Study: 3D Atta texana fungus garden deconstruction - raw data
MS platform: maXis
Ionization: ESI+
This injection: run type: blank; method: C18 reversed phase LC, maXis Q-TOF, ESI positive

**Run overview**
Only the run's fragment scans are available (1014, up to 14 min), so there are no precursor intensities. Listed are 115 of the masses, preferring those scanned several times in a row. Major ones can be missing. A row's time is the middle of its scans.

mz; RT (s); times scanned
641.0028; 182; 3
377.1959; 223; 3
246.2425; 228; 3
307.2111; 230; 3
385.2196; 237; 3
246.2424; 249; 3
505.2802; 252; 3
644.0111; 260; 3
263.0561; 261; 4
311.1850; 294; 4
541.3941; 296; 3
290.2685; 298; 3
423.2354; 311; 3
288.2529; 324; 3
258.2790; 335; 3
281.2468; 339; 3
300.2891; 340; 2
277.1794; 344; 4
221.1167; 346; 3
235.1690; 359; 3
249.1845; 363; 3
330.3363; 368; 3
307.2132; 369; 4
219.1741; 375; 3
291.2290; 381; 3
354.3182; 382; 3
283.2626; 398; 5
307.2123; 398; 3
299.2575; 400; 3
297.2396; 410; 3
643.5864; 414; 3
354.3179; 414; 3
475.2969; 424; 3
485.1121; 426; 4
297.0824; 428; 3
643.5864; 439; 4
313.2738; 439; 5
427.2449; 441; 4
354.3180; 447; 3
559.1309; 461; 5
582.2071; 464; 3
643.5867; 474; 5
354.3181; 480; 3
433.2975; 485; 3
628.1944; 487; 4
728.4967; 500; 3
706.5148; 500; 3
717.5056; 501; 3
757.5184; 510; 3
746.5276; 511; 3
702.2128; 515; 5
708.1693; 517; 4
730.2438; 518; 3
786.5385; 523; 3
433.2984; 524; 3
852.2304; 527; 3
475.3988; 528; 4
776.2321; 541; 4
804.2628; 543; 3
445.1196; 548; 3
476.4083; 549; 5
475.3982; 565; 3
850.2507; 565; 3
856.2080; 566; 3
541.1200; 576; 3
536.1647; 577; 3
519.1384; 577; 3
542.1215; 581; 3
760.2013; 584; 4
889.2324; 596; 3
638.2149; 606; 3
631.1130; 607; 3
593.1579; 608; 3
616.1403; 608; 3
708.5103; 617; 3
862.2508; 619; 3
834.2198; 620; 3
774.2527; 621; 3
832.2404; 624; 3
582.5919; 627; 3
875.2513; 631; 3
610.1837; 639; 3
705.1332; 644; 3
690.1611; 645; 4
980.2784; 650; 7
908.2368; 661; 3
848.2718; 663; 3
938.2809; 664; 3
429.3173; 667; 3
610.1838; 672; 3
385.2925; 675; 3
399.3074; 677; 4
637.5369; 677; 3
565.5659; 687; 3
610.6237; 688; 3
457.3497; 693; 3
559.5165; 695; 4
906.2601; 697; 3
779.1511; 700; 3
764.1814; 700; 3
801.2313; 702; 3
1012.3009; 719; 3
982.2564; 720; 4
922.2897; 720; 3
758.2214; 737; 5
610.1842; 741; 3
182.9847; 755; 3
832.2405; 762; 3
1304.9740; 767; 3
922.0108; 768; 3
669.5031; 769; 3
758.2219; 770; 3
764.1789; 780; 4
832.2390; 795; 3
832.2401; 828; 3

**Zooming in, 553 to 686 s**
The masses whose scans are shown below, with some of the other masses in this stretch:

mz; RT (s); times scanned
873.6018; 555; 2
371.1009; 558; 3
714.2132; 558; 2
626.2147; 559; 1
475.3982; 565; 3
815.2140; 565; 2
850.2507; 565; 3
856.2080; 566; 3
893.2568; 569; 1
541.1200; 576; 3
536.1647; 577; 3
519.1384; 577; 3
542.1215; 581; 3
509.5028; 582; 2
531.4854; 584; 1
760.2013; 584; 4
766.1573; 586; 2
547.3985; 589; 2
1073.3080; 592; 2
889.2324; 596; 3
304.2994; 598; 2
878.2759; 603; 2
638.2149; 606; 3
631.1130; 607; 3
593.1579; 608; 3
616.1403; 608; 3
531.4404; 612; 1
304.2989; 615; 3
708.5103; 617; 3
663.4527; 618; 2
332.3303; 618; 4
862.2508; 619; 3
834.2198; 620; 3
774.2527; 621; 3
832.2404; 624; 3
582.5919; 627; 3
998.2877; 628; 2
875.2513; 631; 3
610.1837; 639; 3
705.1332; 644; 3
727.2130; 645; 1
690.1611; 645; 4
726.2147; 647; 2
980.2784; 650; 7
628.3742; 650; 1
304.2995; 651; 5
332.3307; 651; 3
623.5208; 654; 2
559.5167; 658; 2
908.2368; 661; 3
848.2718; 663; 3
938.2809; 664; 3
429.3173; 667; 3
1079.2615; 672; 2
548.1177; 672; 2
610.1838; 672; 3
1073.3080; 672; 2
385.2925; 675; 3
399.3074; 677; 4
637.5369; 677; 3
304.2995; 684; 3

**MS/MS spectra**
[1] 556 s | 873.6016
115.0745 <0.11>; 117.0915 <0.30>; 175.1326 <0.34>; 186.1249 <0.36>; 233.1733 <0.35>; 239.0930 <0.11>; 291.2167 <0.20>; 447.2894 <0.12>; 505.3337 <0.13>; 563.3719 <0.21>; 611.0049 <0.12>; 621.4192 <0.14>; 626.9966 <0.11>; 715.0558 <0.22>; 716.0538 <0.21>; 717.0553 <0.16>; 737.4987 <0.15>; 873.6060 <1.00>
By mass alone: 117.0915 C6H13O2+.

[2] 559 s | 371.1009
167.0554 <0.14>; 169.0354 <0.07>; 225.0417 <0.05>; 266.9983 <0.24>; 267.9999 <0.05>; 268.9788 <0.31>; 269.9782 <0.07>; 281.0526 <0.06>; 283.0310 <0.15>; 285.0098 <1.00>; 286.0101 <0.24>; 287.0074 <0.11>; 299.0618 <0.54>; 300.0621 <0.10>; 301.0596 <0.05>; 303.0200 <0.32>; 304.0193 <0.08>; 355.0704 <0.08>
Reads as siloxane background ion. Estimated probability 0.95.

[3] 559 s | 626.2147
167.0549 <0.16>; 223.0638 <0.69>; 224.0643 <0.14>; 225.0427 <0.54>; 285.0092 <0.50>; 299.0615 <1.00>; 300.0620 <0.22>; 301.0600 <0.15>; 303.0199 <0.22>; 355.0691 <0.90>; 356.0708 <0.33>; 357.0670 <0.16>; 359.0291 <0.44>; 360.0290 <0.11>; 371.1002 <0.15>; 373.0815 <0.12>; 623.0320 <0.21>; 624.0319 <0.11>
Reads as siloxane background ion. Estimated probability 0.95.

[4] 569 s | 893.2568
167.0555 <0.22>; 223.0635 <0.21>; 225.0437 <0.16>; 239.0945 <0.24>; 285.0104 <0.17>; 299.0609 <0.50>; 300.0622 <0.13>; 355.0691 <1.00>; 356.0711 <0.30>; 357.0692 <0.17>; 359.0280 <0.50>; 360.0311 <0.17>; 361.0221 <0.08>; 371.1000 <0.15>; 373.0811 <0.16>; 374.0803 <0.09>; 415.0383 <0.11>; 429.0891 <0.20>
Reads as siloxane background ion. Estimated probability 0.95.

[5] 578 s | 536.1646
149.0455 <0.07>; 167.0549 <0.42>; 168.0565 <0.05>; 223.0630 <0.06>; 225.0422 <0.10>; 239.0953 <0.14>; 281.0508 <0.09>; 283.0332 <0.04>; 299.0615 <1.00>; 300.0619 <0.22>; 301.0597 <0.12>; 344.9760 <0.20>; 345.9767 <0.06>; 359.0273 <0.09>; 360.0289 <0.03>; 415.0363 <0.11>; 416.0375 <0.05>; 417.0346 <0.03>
Reads as siloxane background ion. Estimated probability 0.95.

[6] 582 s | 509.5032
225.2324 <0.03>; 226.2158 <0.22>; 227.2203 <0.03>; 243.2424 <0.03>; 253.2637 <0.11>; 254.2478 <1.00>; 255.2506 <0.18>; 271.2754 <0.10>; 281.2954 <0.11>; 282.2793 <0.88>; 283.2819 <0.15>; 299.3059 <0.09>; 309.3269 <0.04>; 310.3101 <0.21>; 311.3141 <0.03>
Tentatively N-[2-(tetradecanoylamino)ethyl]hexadecanamide, CCCCCCCCCCCCCCCC(=O)NCCNC(=O)CCCCCCCCCCCCC or a related isomer (C32H64N2O2, [M+H]+). Estimated probability 0.50. Class: Fatty Acyls.
Peak assignments:
- 226.2158: C14H28NO+
- 253.2637: C16H33N2+
- 254.2478: C16H32NO+
- 271.2754: C16H35N2O+
- 281.2954: C18H37N2+
- 282.2793: C18H36NO+
- 299.3059: C18H39N2O+
- 310.3101: C20H40NO+

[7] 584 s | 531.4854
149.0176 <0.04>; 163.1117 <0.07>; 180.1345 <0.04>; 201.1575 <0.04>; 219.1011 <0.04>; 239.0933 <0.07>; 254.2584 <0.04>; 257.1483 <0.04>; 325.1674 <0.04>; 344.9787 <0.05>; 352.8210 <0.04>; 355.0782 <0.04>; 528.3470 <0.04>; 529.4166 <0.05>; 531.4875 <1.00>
Comes out with scan 6, and together they fit one molecule, C32H64N2O2, as [M+H]+ there and [M+Na]+ here. So this ion is probably C32H64N2NaO2+.

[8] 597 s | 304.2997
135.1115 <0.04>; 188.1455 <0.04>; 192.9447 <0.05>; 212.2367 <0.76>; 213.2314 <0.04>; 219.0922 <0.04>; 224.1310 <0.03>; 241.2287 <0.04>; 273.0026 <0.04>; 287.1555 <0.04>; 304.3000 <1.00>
Ion formula C21H38N+; adduct and structure open. Estimated probability 0.99. Class: Benzene and substituted derivatives.
Peak assignments:
- 212.2367: C14H30N+ loss of C7H8
- 304.3000: C21H38N+ (precursor)

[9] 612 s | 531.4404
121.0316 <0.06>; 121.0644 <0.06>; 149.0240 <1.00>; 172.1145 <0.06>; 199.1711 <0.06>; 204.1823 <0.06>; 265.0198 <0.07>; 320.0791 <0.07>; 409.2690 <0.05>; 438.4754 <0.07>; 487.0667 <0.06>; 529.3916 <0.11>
Tentative composition C34H59O4+. Estimated probability 0.70. Class: Benzene and substituted derivatives.
Peak assignments:
- 121.0644: C8H9O+
- 149.0240: C8H5O3+

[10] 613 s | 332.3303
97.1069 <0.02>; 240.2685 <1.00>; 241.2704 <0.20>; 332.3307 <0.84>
Tentatively Benzyl-dimethyl-tetradecylammonium, CCCCCCCCCCCCCC[N+](C)(C)Cc1ccccc1 or a related isomer (C23H42N, [M]+). Estimated probability 0.62. Class: Benzene and substituted derivatives.
Peak assignments:
- 240.2685: C16H34N+ loss of C7H8
- 332.3307: C23H42N+ (precursor)

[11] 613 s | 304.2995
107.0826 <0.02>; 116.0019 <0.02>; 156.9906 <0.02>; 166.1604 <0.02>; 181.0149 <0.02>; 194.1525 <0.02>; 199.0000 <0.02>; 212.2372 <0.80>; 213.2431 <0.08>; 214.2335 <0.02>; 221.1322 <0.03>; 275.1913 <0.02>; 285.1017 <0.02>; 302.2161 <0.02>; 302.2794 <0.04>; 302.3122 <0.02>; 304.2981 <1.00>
Ion formula C21H38N+; adduct and structure open. Estimated probability 0.97. Class: Benzene and substituted derivatives. A better scan would help confirm this.
Peak assignments:
- 212.2372: C14H30N+ loss of C7H8
- 304.2981: C21H38N+ (precursor)

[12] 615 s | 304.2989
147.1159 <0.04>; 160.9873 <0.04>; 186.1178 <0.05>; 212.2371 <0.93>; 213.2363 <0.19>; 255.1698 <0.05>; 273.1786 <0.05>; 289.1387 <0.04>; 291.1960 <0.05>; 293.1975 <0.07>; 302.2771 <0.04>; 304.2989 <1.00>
Ion formula C21H38N+; adduct and structure open. Estimated probability 0.99. Class: Benzene and substituted derivatives.
Peak assignments:
- 147.1159: C11H15+
- 212.2371: C14H30N+ loss of C7H8
- 304.2989: C21H38N+ (precursor)

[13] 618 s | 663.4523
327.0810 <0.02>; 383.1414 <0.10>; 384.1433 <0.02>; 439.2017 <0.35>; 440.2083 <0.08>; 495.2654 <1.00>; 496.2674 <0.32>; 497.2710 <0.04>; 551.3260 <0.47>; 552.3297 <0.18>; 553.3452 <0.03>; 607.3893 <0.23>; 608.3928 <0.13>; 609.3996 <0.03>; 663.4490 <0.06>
Putatively Tris(2,4-di-tert-butylphenyl)phosphate (C42H63O4P, [M+H]+): CC(C)(C)c1ccc(OP(=O)(Oc2ccc(C(C)(C)C)cc2C(C)(C)C)Oc2ccc(C(C)(C)C)cc2C(C)(C)C)c(C(C)(C)C)c1. Class: Organic acids and derivatives / Organic phosphoric acids and derivatives.
Peak assignments:
- 383.1414: C22H24O4P+
- 439.2017: C26H32O4P+
- 495.2654: C30H40O4P+
- 551.3260: C34H48O4P+
- 607.3893: C38H56O4P+ loss of C4H8
- 663.4490: C42H64O4P+ (precursor)

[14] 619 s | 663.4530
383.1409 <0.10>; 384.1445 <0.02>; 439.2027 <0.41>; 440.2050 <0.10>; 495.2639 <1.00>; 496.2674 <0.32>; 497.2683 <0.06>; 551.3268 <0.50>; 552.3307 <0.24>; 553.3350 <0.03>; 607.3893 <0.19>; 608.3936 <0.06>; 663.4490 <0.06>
Neutral formula C42H63O4P ([M+H]+); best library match Tris(2,4-di-tert-butylphenyl)phosphate, SMILES CC(C)(C)c1ccc(OP(=O)(Oc2ccc(C(C)(C)C)cc2C(C)(C)C)Oc2ccc(C(C)(C)C)cc2C(C)(C)C)c(C(C)(C)C)c1. Isomers are not excluded. Belongs to Organic phosphoric acids and derivatives.
Peak assignments:
- 383.1409: C22H24O4P+
- 439.2027: C26H32O4P+
- 495.2639: C30H40O4P+
- 551.3268: C34H48O4P+
- 607.3893: C38H56O4P+ loss of C4H8
- 663.4490: C42H64O4P+ (precursor)

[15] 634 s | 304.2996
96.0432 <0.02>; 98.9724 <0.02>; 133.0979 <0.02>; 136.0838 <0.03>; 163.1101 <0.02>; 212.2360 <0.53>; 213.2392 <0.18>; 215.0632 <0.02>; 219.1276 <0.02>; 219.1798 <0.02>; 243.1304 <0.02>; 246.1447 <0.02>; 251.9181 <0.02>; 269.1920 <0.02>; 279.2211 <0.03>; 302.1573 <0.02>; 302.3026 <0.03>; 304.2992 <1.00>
Tentatively Benzododecinium, CCCCCCCCCCCC[N+](C)(C)Cc1ccccc1 or a related isomer (C21H38N, [M]+). Estimated probability 0.67. Class: Benzene and substituted derivatives.
Possible structures for C21H38N [M]+ (probability):
- 44% Benzododecinium, CCCCCCCCCCCC[N+](C)(C)Cc1ccccc1
- 3% benzyl-decyl-diethylazanium, CCCCCCCCCC[N+](CC)(CC)Cc1ccccc1
- 53% none of these
Peak assignments:
- 212.2360: C14H30N+ loss of C7H8
- 304.2992: C21H38N+ (precursor)

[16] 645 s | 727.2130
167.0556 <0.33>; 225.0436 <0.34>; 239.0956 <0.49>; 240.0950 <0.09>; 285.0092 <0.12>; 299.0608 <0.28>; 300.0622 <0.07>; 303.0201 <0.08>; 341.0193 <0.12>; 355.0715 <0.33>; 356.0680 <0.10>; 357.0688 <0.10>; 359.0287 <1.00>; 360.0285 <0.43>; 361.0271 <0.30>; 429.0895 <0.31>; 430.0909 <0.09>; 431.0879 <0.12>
Reads as siloxane background ion. Estimated probability 0.95.

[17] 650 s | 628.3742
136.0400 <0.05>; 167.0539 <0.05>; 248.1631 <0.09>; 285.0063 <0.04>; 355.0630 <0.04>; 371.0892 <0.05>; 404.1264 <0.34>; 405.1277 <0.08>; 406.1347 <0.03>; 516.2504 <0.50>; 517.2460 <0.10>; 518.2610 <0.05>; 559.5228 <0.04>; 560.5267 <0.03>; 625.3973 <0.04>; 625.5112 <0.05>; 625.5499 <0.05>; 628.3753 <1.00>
[M+H]+ of C38H49N3O5; best candidate, uncertain: Bemotrizinol, CCCCC(CC)COc1ccc(-c2nc(-c3ccc(OC)cc3)nc(-c3ccc(OCC(CC)CCCC)cc3O)n2)c(O)c1. Estimated probability 0.56. Class: Phenol ethers.
Possible structures for C38H49N3O5 [M+H]+ (probability):
- 56% Bemotrizinol, CCCCC(CC)COc1ccc(-c2nc(-c3ccc(OC)cc3)nc(-c3ccc(OCC(CC)CCCC)cc3O)n2)c(O)c1
- 3% CCCCC(CC)COc1cc(O)cc(-c2nc(-c3ccc(OC)cc3)nc(-c3ccc(OCC(CC)CCCC)cc3O)n2)c1
- 41% none of these
Peak assignments:
- 136.0400: C7H6NO2+
- 248.1631: C15H22NO2+
- 516.2504: C30H34N3O5+
- 628.3753: C38H50N3O5+ (precursor)

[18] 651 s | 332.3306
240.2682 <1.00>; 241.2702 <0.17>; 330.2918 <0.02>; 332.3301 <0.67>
[M]+ of C23H42N: Benzyl-dimethyl-tetradecylammonium, CCCCCCCCCCCCCC[N+](C)(C)Cc1ccccc1, or an isomer much like it. Estimated probability 0.93. Class: Benzene and substituted derivatives.
Possible structures for C23H42N [M]+ (probability):
- 46% Benzyl-dimethyl-tetradecylammonium, CCCCCCCCCCCCCC[N+](C)(C)Cc1ccccc1
- 54% none of these
Peak assignments:
- 240.2682: C16H34N+ loss of C7H8
- 332.3301: C23H42N+ (precursor)

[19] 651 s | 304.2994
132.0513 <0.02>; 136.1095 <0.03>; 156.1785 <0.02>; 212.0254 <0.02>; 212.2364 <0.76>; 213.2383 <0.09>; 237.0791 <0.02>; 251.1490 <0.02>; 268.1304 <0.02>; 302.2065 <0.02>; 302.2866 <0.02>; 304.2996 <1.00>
Ion formula C21H38N+; adduct and structure open. Estimated probability 1.00. Class: Benzene and substituted derivatives.
Peak assignments:
- 212.2364: C14H30N+ loss of C7H8
- 304.2996: C21H38N+ (precursor)

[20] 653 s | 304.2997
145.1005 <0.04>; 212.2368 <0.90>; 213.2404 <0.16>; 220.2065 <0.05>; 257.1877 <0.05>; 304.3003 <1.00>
Ion formula C21H38N+; adduct and structure open. Estimated probability 1.00. Class: Benzene and substituted derivatives.
Peak assignments:
- 145.1005: C11H13+
- 212.2368: C14H30N+ loss of C7H8
- 220.2065: C15H26N+ loss of C6H12
- 304.3003: C21H38N+ (precursor)

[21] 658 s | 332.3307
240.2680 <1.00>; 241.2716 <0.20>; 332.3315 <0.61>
Tentatively Benzyl-dimethyl-tetradecylammonium, CCCCCCCCCCCCCC[N+](C)(C)Cc1ccccc1 or a related isomer (C23H42N, [M]+). Estimated probability 0.51. Class: Benzene and substituted derivatives. A better scan would help confirm this.
Peak assignments:
- 240.2680: C16H34N+ loss of C7H8
- 332.3315: C23H42N+ (precursor)

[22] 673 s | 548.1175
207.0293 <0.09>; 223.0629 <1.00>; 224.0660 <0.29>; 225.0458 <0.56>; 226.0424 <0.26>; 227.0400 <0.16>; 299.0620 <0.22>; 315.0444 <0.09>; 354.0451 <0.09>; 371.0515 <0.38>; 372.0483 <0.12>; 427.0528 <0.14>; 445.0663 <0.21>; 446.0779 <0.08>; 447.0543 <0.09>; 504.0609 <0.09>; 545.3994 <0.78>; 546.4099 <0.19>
Reads as siloxane background ion. Estimated probability 0.95.

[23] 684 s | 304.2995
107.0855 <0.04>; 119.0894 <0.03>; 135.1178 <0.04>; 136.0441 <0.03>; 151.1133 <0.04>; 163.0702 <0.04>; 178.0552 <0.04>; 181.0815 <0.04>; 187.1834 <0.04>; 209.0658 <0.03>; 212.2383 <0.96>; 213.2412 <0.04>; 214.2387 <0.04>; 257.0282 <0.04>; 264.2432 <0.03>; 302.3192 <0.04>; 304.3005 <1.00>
Tentative composition C21H38N+. A better scan would help confirm this.

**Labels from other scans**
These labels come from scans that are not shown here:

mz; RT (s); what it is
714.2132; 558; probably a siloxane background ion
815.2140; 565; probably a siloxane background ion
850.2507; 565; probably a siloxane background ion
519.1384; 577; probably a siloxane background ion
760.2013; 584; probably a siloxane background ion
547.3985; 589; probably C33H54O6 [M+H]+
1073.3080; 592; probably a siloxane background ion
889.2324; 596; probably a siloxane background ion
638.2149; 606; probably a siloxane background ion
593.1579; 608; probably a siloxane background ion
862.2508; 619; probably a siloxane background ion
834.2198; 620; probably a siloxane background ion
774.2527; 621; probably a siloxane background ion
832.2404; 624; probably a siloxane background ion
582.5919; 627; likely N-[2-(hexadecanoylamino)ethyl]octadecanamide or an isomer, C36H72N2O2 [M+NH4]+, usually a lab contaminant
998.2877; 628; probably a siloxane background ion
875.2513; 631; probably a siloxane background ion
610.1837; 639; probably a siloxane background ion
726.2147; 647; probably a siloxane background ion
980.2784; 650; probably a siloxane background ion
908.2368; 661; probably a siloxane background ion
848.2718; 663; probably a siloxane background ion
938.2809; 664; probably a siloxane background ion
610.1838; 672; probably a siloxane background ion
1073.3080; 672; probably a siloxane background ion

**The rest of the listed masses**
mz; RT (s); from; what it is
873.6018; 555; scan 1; no label
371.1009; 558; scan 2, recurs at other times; probably a siloxane background ion (perhaps background, or a peak's tail)
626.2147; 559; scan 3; probably a siloxane background ion
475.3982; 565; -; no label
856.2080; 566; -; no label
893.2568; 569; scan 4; probably a siloxane background ion
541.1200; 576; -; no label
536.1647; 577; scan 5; probably a siloxane background ion
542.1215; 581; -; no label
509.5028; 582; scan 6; tentatively N-[2-(tetradecanoylamino)ethyl]hexadecanamide or an isomer, C32H64N2O2 [M+H]+, usually a lab contaminant
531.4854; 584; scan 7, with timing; probably [M+Na]+ of the molecule that gives 509.5028 (C32H64N2O2), usually a lab contaminant
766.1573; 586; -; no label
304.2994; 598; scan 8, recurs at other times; C21H38N+ (perhaps background, or a peak's tail)
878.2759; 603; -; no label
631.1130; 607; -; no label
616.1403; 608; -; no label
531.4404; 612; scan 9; tentatively C34H59O4+
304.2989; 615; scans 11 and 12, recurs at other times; probably C21H38N+ (perhaps background, or a peak's tail)
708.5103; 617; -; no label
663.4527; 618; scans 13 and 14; putatively Tris(2,4-di-tert-butylphenyl)phosphate, C42H63O4P [M+H]+, usually a lab contaminant
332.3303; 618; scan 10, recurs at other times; tentatively Benzyl-dimethyl-tetradecylammonium or an isomer, C23H42N [M]+, usually a lab contaminant (perhaps background, or a peak's tail)
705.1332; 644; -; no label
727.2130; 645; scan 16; probably a siloxane background ion
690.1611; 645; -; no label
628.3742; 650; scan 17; tentatively Bemotrizinol, C38H49N3O5 [M+H]+, usually a lab contaminant
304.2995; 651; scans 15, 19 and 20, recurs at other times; tentatively Benzododecinium or an isomer, C21H38N [M]+, usually a lab contaminant (perhaps background, or a peak's tail)
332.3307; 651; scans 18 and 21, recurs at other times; Benzyl-dimethyl-tetradecylammonium or an isomer, C23H42N [M]+, usually a lab contaminant (perhaps background, or a peak's tail)
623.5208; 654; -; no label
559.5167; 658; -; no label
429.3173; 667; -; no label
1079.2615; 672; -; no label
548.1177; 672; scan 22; probably a siloxane background ion
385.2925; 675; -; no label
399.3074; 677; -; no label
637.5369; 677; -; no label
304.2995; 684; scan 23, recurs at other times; tentatively C21H38N+ (perhaps background, or a peak's tail)

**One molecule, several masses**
- At 582 s, 2 masses probably come from one molecule, tentatively N-[2-(tetradecanoylamino)ethyl]hexadecanamide or an isomer (C32H64N2O2), usually a lab contaminant: 509.5028 [M+H]+ and 531.4854 [M+Na]+.